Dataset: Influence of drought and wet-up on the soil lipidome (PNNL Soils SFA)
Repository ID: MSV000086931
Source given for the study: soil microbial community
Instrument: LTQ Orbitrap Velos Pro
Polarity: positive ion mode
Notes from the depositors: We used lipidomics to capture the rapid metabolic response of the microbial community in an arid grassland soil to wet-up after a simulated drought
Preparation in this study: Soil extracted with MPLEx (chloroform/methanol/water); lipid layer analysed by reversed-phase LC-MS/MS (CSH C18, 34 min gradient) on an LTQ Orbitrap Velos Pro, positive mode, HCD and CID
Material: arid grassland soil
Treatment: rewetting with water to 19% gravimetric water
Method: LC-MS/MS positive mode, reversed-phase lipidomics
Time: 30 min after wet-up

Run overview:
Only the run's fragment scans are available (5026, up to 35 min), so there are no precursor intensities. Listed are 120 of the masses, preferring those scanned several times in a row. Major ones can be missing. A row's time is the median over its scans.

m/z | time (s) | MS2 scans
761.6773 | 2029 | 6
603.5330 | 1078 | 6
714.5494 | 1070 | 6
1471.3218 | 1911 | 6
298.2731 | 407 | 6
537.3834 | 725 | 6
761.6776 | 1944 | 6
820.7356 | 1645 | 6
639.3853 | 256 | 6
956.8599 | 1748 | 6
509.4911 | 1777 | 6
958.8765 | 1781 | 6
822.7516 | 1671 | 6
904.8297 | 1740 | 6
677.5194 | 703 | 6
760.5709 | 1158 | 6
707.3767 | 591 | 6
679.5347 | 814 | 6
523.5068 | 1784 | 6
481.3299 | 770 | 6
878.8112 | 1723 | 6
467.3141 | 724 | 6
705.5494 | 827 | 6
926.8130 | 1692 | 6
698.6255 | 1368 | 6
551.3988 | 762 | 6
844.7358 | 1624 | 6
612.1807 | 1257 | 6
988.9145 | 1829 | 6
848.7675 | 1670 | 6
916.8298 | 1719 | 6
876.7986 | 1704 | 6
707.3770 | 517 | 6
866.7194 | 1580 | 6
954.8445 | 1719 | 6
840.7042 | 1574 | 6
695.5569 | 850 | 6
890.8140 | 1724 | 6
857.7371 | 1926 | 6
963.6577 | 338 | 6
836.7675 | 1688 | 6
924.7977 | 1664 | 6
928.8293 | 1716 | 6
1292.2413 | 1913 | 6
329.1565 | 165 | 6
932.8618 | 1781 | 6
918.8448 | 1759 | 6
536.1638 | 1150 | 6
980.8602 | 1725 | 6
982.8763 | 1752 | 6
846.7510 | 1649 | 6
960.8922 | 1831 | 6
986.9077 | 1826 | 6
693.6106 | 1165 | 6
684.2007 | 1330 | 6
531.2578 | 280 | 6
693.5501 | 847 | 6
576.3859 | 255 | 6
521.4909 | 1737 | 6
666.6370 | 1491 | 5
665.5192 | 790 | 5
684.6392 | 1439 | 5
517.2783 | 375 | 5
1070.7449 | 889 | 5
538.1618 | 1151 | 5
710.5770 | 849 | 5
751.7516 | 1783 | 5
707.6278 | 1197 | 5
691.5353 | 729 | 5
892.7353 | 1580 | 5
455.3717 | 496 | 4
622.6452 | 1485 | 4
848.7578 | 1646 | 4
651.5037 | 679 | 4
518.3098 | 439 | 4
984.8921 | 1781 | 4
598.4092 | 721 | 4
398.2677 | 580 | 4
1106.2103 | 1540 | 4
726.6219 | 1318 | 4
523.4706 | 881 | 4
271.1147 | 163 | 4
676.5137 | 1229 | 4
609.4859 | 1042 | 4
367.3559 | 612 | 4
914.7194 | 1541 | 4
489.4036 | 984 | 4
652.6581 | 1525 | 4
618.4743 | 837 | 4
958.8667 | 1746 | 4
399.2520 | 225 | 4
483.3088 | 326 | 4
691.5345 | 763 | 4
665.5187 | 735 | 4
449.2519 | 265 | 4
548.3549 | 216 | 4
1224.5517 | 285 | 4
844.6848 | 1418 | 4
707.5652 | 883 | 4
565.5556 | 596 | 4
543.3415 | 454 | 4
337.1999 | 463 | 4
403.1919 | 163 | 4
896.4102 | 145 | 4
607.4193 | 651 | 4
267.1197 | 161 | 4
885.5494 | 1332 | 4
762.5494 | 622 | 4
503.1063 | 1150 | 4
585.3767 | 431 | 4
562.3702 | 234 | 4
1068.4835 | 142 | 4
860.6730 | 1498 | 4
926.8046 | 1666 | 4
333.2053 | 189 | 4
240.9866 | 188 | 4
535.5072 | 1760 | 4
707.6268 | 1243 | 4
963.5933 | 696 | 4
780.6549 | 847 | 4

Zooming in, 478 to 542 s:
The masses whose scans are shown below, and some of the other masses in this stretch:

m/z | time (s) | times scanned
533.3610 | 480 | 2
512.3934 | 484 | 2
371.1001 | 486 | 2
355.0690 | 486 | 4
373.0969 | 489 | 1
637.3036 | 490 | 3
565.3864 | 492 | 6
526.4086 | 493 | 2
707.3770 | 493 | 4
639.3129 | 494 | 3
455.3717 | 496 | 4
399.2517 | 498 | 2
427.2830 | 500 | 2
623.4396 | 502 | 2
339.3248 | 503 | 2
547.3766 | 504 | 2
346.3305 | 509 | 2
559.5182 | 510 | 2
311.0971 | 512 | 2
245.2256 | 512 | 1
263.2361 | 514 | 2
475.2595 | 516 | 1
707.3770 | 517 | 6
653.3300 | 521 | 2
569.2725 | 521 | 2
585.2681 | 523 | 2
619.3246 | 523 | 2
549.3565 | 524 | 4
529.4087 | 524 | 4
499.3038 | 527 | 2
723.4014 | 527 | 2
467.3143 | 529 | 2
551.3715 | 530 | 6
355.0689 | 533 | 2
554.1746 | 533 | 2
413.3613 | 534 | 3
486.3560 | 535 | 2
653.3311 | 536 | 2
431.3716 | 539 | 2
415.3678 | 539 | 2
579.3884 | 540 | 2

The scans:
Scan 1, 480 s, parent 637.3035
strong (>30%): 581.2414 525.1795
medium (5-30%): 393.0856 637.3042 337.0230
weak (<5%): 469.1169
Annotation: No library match. Formula candidates: C29H49O15+ 0.80. The first would be C29H48O15 as [M+H]+. Assuming C29H49O15+: assigned product ions: 581.2414 C25H41O15+, 525.1795 C21H33O15+, 469.1169 C17H25O15+, 393.0856 C11H21O15+. Losses from the precursor: C4H8 to 581.2414.

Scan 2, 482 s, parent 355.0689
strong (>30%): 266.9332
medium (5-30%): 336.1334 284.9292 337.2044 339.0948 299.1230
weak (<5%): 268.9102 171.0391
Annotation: Reads as siloxane background ion. This scan alone may not settle the call. (p = 0.93)

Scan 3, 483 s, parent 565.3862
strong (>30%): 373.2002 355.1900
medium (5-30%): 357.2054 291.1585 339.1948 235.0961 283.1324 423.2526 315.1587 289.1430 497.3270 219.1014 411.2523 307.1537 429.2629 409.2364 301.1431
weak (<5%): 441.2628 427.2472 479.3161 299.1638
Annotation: Tentative composition C36H53O5+. (p = 0.88). Likely class: Prenol lipids.
Peak formulas, by exact mass: 219.1014 C13H15O3+; 235.0961 C13H15O4+; 283.1324 C18H19O3+; 289.1430 C17H21O4+; 291.1585 C17H23O4+; 301.1431 C18H21O4+; 307.1537 C17H23O5+; 315.1587 C19H23O4+; 339.1948 C22H27O3+; 355.1900 C22H27O4+; 357.2054 C22H29O4+; 373.2002 C22H29O5+; 409.2364 C26H33O4+; 411.2523 C26H35O4+; 423.2526 C27H35O4+; 429.2629 C26H37O5+; 441.2628 C27H37O5+; 497.3270 C31H45O5+ loss of C5H8

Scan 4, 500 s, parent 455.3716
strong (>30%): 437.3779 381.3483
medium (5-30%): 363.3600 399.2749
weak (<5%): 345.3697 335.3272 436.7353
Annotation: Tentative composition C27H51O5+. This scan alone may not settle the call. Some main peaks are unassigned, so the spectrum may be mixed.

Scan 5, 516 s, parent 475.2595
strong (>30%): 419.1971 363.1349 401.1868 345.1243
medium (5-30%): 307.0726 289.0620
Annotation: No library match. Formula candidates: C27H40O5P+ 0.52. The first would be C27H39O5P as [M+H]+. Assuming C27H40O5P+: fragments: 419.1971 C23H32O5P+, 401.1868 C23H30O4P+, 363.1349 C19H24O5P+, 345.1243 C19H22O4P+, 307.0726 C15H16O5P+, 289.0620 C15H14O4P+. Losses from the precursor: C4H8 to 419.1971.

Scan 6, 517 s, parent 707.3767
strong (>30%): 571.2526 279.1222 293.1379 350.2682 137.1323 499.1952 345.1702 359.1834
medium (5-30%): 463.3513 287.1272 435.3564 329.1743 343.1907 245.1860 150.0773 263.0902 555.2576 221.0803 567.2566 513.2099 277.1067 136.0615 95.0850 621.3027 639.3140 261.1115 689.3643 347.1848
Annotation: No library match. Formula candidates: C29H59N2O17+ 0.14. Losses from the precursor: H2O to 689.3643, C5H8 to 639.3140. Small ions: 137.1323 C10H17+, 95.0850 C7H11+.

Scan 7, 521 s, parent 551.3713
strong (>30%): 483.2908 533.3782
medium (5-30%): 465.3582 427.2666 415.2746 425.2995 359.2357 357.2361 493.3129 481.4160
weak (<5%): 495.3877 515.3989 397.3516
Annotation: Tentative composition C35H51O5+. This scan alone may not settle the call. Some main peaks are unassigned, so the spectrum may be mixed.

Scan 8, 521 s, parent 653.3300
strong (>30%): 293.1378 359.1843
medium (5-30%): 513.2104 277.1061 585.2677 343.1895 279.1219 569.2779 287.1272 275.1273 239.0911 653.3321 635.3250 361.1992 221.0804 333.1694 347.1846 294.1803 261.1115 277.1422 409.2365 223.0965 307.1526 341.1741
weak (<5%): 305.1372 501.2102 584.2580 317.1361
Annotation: Tentative composition C33H50N4NaO6S+. This scan alone may not settle the call. (p = 0.64).
Peak formulas, by exact mass: 294.1803 C15H24N3O3+; 501.2102 C23H34N4NaO5S+; 513.2104 C24H34N4NaO5S+; 585.2677 C28H42N4NaO6S+ loss of C5H8; 635.3250 C33H48N4NaO5S+ loss of H2O; 653.3321 C33H50N4NaO6S+ (precursor)
Chance of each structure for C33H50N4O6S [M+Na]+: 0.25 Remikiren, CC(C)(C)S(=O)(=O)CC(Cc1ccccc1)C(=O)NC(Cc1cnc[nH]1)C(=O)NC(CC1CCCCC1)C(O)C(O)C1CC1; 0.75 not listed

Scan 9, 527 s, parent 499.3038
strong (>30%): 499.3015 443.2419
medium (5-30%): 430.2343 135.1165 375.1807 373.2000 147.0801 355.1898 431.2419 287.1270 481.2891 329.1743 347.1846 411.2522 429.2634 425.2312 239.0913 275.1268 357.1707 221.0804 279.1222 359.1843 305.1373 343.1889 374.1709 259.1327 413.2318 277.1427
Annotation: Ion C30H43O6+, likely [M+H]+ of C30H42O6; structure open. (p = 0.71).
Peak formulas, by exact mass: 135.1165 C10H15+; 147.0801 C10H11O+; 221.0804 C12H13O4+; 239.0913 C12H15O5+; 259.1327 C16H19O3+; 275.1268 C16H19O4+; 277.1427 C16H21O4+; 279.1222 C15H19O5+; 287.1270 C17H19O4+; 305.1373 C17H21O5+; 329.1743 C20H25O4+; 343.1889 C21H27O4+; 347.1846 C20H27O5+; 355.1898 C22H27O4+; 359.1843 C21H27O5+; 373.2000 C22H29O5+; 374.1709 C21H26O6+•; 375.1807 C21H27O6+; 411.2522 C26H35O4+ loss of C4H8O2; 413.2318 C25H33O5+ loss of C5H10O; 425.2312 C26H33O5+ loss of C4H10O; 429.2634 C26H37O5+ loss of C4H6O; 430.2343 C25H34O6+•; 431.2419 C25H35O6+ loss of C5H8; 443.2419 C26H35O6+ loss of C4H8; 499.3015 C30H43O6+ (precursor)

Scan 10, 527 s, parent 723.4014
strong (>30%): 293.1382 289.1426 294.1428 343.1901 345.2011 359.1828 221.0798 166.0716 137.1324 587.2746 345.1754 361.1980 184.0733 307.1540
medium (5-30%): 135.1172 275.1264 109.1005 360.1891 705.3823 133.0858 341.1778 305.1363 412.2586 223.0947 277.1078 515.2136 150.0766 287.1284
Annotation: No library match. No confident formula. Small ions: 137.1324 C10H17+, 135.1172 C10H15+, 133.0858 C6H13O3+, 109.1005 C8H13+.

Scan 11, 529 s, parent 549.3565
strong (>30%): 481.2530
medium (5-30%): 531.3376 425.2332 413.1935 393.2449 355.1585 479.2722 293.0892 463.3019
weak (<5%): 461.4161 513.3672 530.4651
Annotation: Tentative composition C36H45N4O+. This scan alone may not settle the call. Some main peaks are unassigned, so the spectrum may be mixed.

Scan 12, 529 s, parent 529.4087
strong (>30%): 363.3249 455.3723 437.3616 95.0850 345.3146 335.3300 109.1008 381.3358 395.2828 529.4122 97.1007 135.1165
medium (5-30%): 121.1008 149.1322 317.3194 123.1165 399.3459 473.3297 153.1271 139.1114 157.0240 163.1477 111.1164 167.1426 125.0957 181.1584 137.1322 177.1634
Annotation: Tentative composition C30H57O7+. (p = 0.56).
Peak formulas, by exact mass: 95.0850 C7H11+; 97.1007 C7H13+; 109.1008 C8H13+; 111.1164 C8H15+; 121.1008 C9H13+; 123.1165 C9H15+; 125.0957 C8H13O+; 135.1165 C10H15+; 137.1322 C10H17+; 139.1114 C9H15O+; 149.1322 C11H17+; 153.1271 C10H17O+; 163.1477 C12H19+; 167.1426 C11H19O+; 177.1634 C13H21+; 181.1584 C12H21O+; 317.3194 C23H41+; 335.3300 C23H43O+; 363.3249 C24H43O2+; 381.3358 C24H45O3+; 399.3459 C24H47O4+; 437.3616 C27H49O4+ loss of C3H8O3; 455.3723 C27H51O5+ loss of C3H6O2; 529.4122 C30H57O7+ (precursor)

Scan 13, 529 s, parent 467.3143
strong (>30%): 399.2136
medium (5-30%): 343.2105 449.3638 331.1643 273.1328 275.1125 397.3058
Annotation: Composition C30H43O4+; not identified further. This scan alone may not settle the call. Some main peaks are unassigned, so the spectrum may be mixed.

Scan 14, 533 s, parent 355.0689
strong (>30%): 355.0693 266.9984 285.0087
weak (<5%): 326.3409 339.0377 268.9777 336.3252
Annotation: Reads as siloxane background ion. (p = 0.95)

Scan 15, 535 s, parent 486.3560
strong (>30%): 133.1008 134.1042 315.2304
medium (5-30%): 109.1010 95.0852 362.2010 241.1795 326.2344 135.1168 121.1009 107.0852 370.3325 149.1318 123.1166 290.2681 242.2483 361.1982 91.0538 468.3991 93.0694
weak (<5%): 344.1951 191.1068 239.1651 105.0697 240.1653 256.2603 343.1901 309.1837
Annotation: Ion C30H48NO4+, likely [M+NH4]+ of C30H44O4; structure open. (p = 0.72).
Peak formulas, by exact mass: 91.0538 C7H7+; 93.0694 C7H9+; 95.0852 C7H11+; 107.0852 C8H11+; 109.1010 C8H13+; 121.1009 C9H13+; 123.1166 C9H15+; 133.1008 C10H13+; 135.1168 C10H15+; 149.1318 C11H17+; 191.1068 C12H15O2+; 241.1795 C14H25O3+; 242.2483 C15H32NO+; 290.2681 C16H36NO3+; 315.2304 C21H31O2+

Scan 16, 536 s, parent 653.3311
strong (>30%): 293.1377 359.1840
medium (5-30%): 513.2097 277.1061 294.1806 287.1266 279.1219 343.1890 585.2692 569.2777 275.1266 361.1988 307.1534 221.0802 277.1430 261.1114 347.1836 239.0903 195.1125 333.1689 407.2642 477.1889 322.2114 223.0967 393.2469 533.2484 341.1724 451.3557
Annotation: Tentative composition C33H50N4NaO6S+. This scan alone may not settle the call. (p = 0.70).
Peak formulas, by exact mass: 195.1125 C10H15N2O2+; 322.2114 C17H28N3O3+; 451.3557 C31H47O2+; 585.2692 C28H42N4NaO6S+ loss of C5H8
Chance of each structure for C33H50N4O6S [M+Na]+: 0.29 Remikiren, CC(C)(C)S(=O)(=O)CC(Cc1ccccc1)C(=O)NC(Cc1cnc[nH]1)C(=O)NC(CC1CCCCC1)C(O)C(O)C1CC1; 0.71 not listed

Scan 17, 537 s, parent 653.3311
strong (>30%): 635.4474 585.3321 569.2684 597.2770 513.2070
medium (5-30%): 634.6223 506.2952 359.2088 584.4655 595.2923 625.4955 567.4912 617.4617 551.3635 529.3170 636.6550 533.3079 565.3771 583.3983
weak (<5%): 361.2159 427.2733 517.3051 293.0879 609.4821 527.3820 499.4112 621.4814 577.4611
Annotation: Tentative composition C33H50N4NaO6S+. This scan alone may not settle the call. (p = 0.72).
Peak formulas, by exact mass: 569.2684 C31H41N2O6S+
Chance of each structure for C33H50N4O6S [M+Na]+: 0.29 Remikiren, CC(C)(C)S(=O)(=O)CC(Cc1ccccc1)C(=O)NC(Cc1cnc[nH]1)C(=O)NC(CC1CCCCC1)C(O)C(O)C1CC1; 0.71 not listed

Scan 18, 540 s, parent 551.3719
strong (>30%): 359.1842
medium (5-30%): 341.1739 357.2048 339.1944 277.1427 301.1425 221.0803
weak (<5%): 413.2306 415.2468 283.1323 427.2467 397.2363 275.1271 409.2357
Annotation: Ion C35H51O5+, likely [M+H]+ of C35H50O5; structure open. (p = 0.75). Likely class: Prenol lipids.
Peak formulas, by exact mass: 221.0803 C12H13O4+; 277.1427 C16H21O4+; 283.1323 C18H19O3+; 301.1425 C18H21O4+; 339.1944 C22H27O3+; 341.1739 C21H25O4+; 357.2048 C22H29O4+; 359.1842 C21H27O5+; 413.2306 C25H33O5+; 415.2468 C25H35O5+; 427.2467 C26H35O5+

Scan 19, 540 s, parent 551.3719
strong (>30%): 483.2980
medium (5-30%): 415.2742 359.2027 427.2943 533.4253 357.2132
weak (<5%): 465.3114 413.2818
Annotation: Tentative composition C35H51O5+. This scan alone may not settle the call. Some main peaks are unassigned, so the spectrum may be mixed.

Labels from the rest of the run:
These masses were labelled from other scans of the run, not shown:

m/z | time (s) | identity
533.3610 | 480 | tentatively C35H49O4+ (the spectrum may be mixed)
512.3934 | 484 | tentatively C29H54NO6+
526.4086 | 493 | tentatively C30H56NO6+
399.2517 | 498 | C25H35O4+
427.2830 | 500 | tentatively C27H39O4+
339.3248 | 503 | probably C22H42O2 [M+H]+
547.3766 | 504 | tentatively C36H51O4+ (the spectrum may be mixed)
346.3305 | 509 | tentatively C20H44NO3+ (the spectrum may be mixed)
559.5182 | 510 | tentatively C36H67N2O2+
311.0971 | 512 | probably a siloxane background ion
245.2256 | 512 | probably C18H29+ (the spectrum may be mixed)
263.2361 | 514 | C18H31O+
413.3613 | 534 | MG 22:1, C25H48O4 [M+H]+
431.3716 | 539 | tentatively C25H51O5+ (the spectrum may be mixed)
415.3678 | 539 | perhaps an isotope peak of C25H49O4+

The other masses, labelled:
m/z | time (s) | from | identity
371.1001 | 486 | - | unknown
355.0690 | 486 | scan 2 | probably a siloxane background ion
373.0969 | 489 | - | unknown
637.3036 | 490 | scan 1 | unknown
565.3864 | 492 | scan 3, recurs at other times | tentatively C36H53O5+ (perhaps background, or a peak's tail)
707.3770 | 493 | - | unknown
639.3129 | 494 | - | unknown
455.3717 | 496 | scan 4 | tentatively C27H51O5+ (the spectrum may be mixed)
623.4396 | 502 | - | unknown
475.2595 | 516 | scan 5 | unknown
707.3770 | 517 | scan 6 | unknown
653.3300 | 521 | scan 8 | tentatively C33H50N4NaO6S+
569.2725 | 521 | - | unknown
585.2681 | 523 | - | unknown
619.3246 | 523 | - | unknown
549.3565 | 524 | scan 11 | tentatively C36H45N4O+ (the spectrum may be mixed)
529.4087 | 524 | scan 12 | tentatively C30H57O7+
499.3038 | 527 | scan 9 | probably C30H42O6 [M+H]+
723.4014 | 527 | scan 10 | unknown
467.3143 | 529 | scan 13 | probably C30H43O4+ (the spectrum may be mixed)
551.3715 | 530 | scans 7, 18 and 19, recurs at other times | probably C35H50O5 [M+H]+ (perhaps background, or a peak's tail)
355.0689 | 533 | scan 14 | probably a siloxane background ion
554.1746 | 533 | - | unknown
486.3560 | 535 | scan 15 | probably C30H44O4 [M+NH4]+
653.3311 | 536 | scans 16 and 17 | tentatively C33H50N4NaO6S+
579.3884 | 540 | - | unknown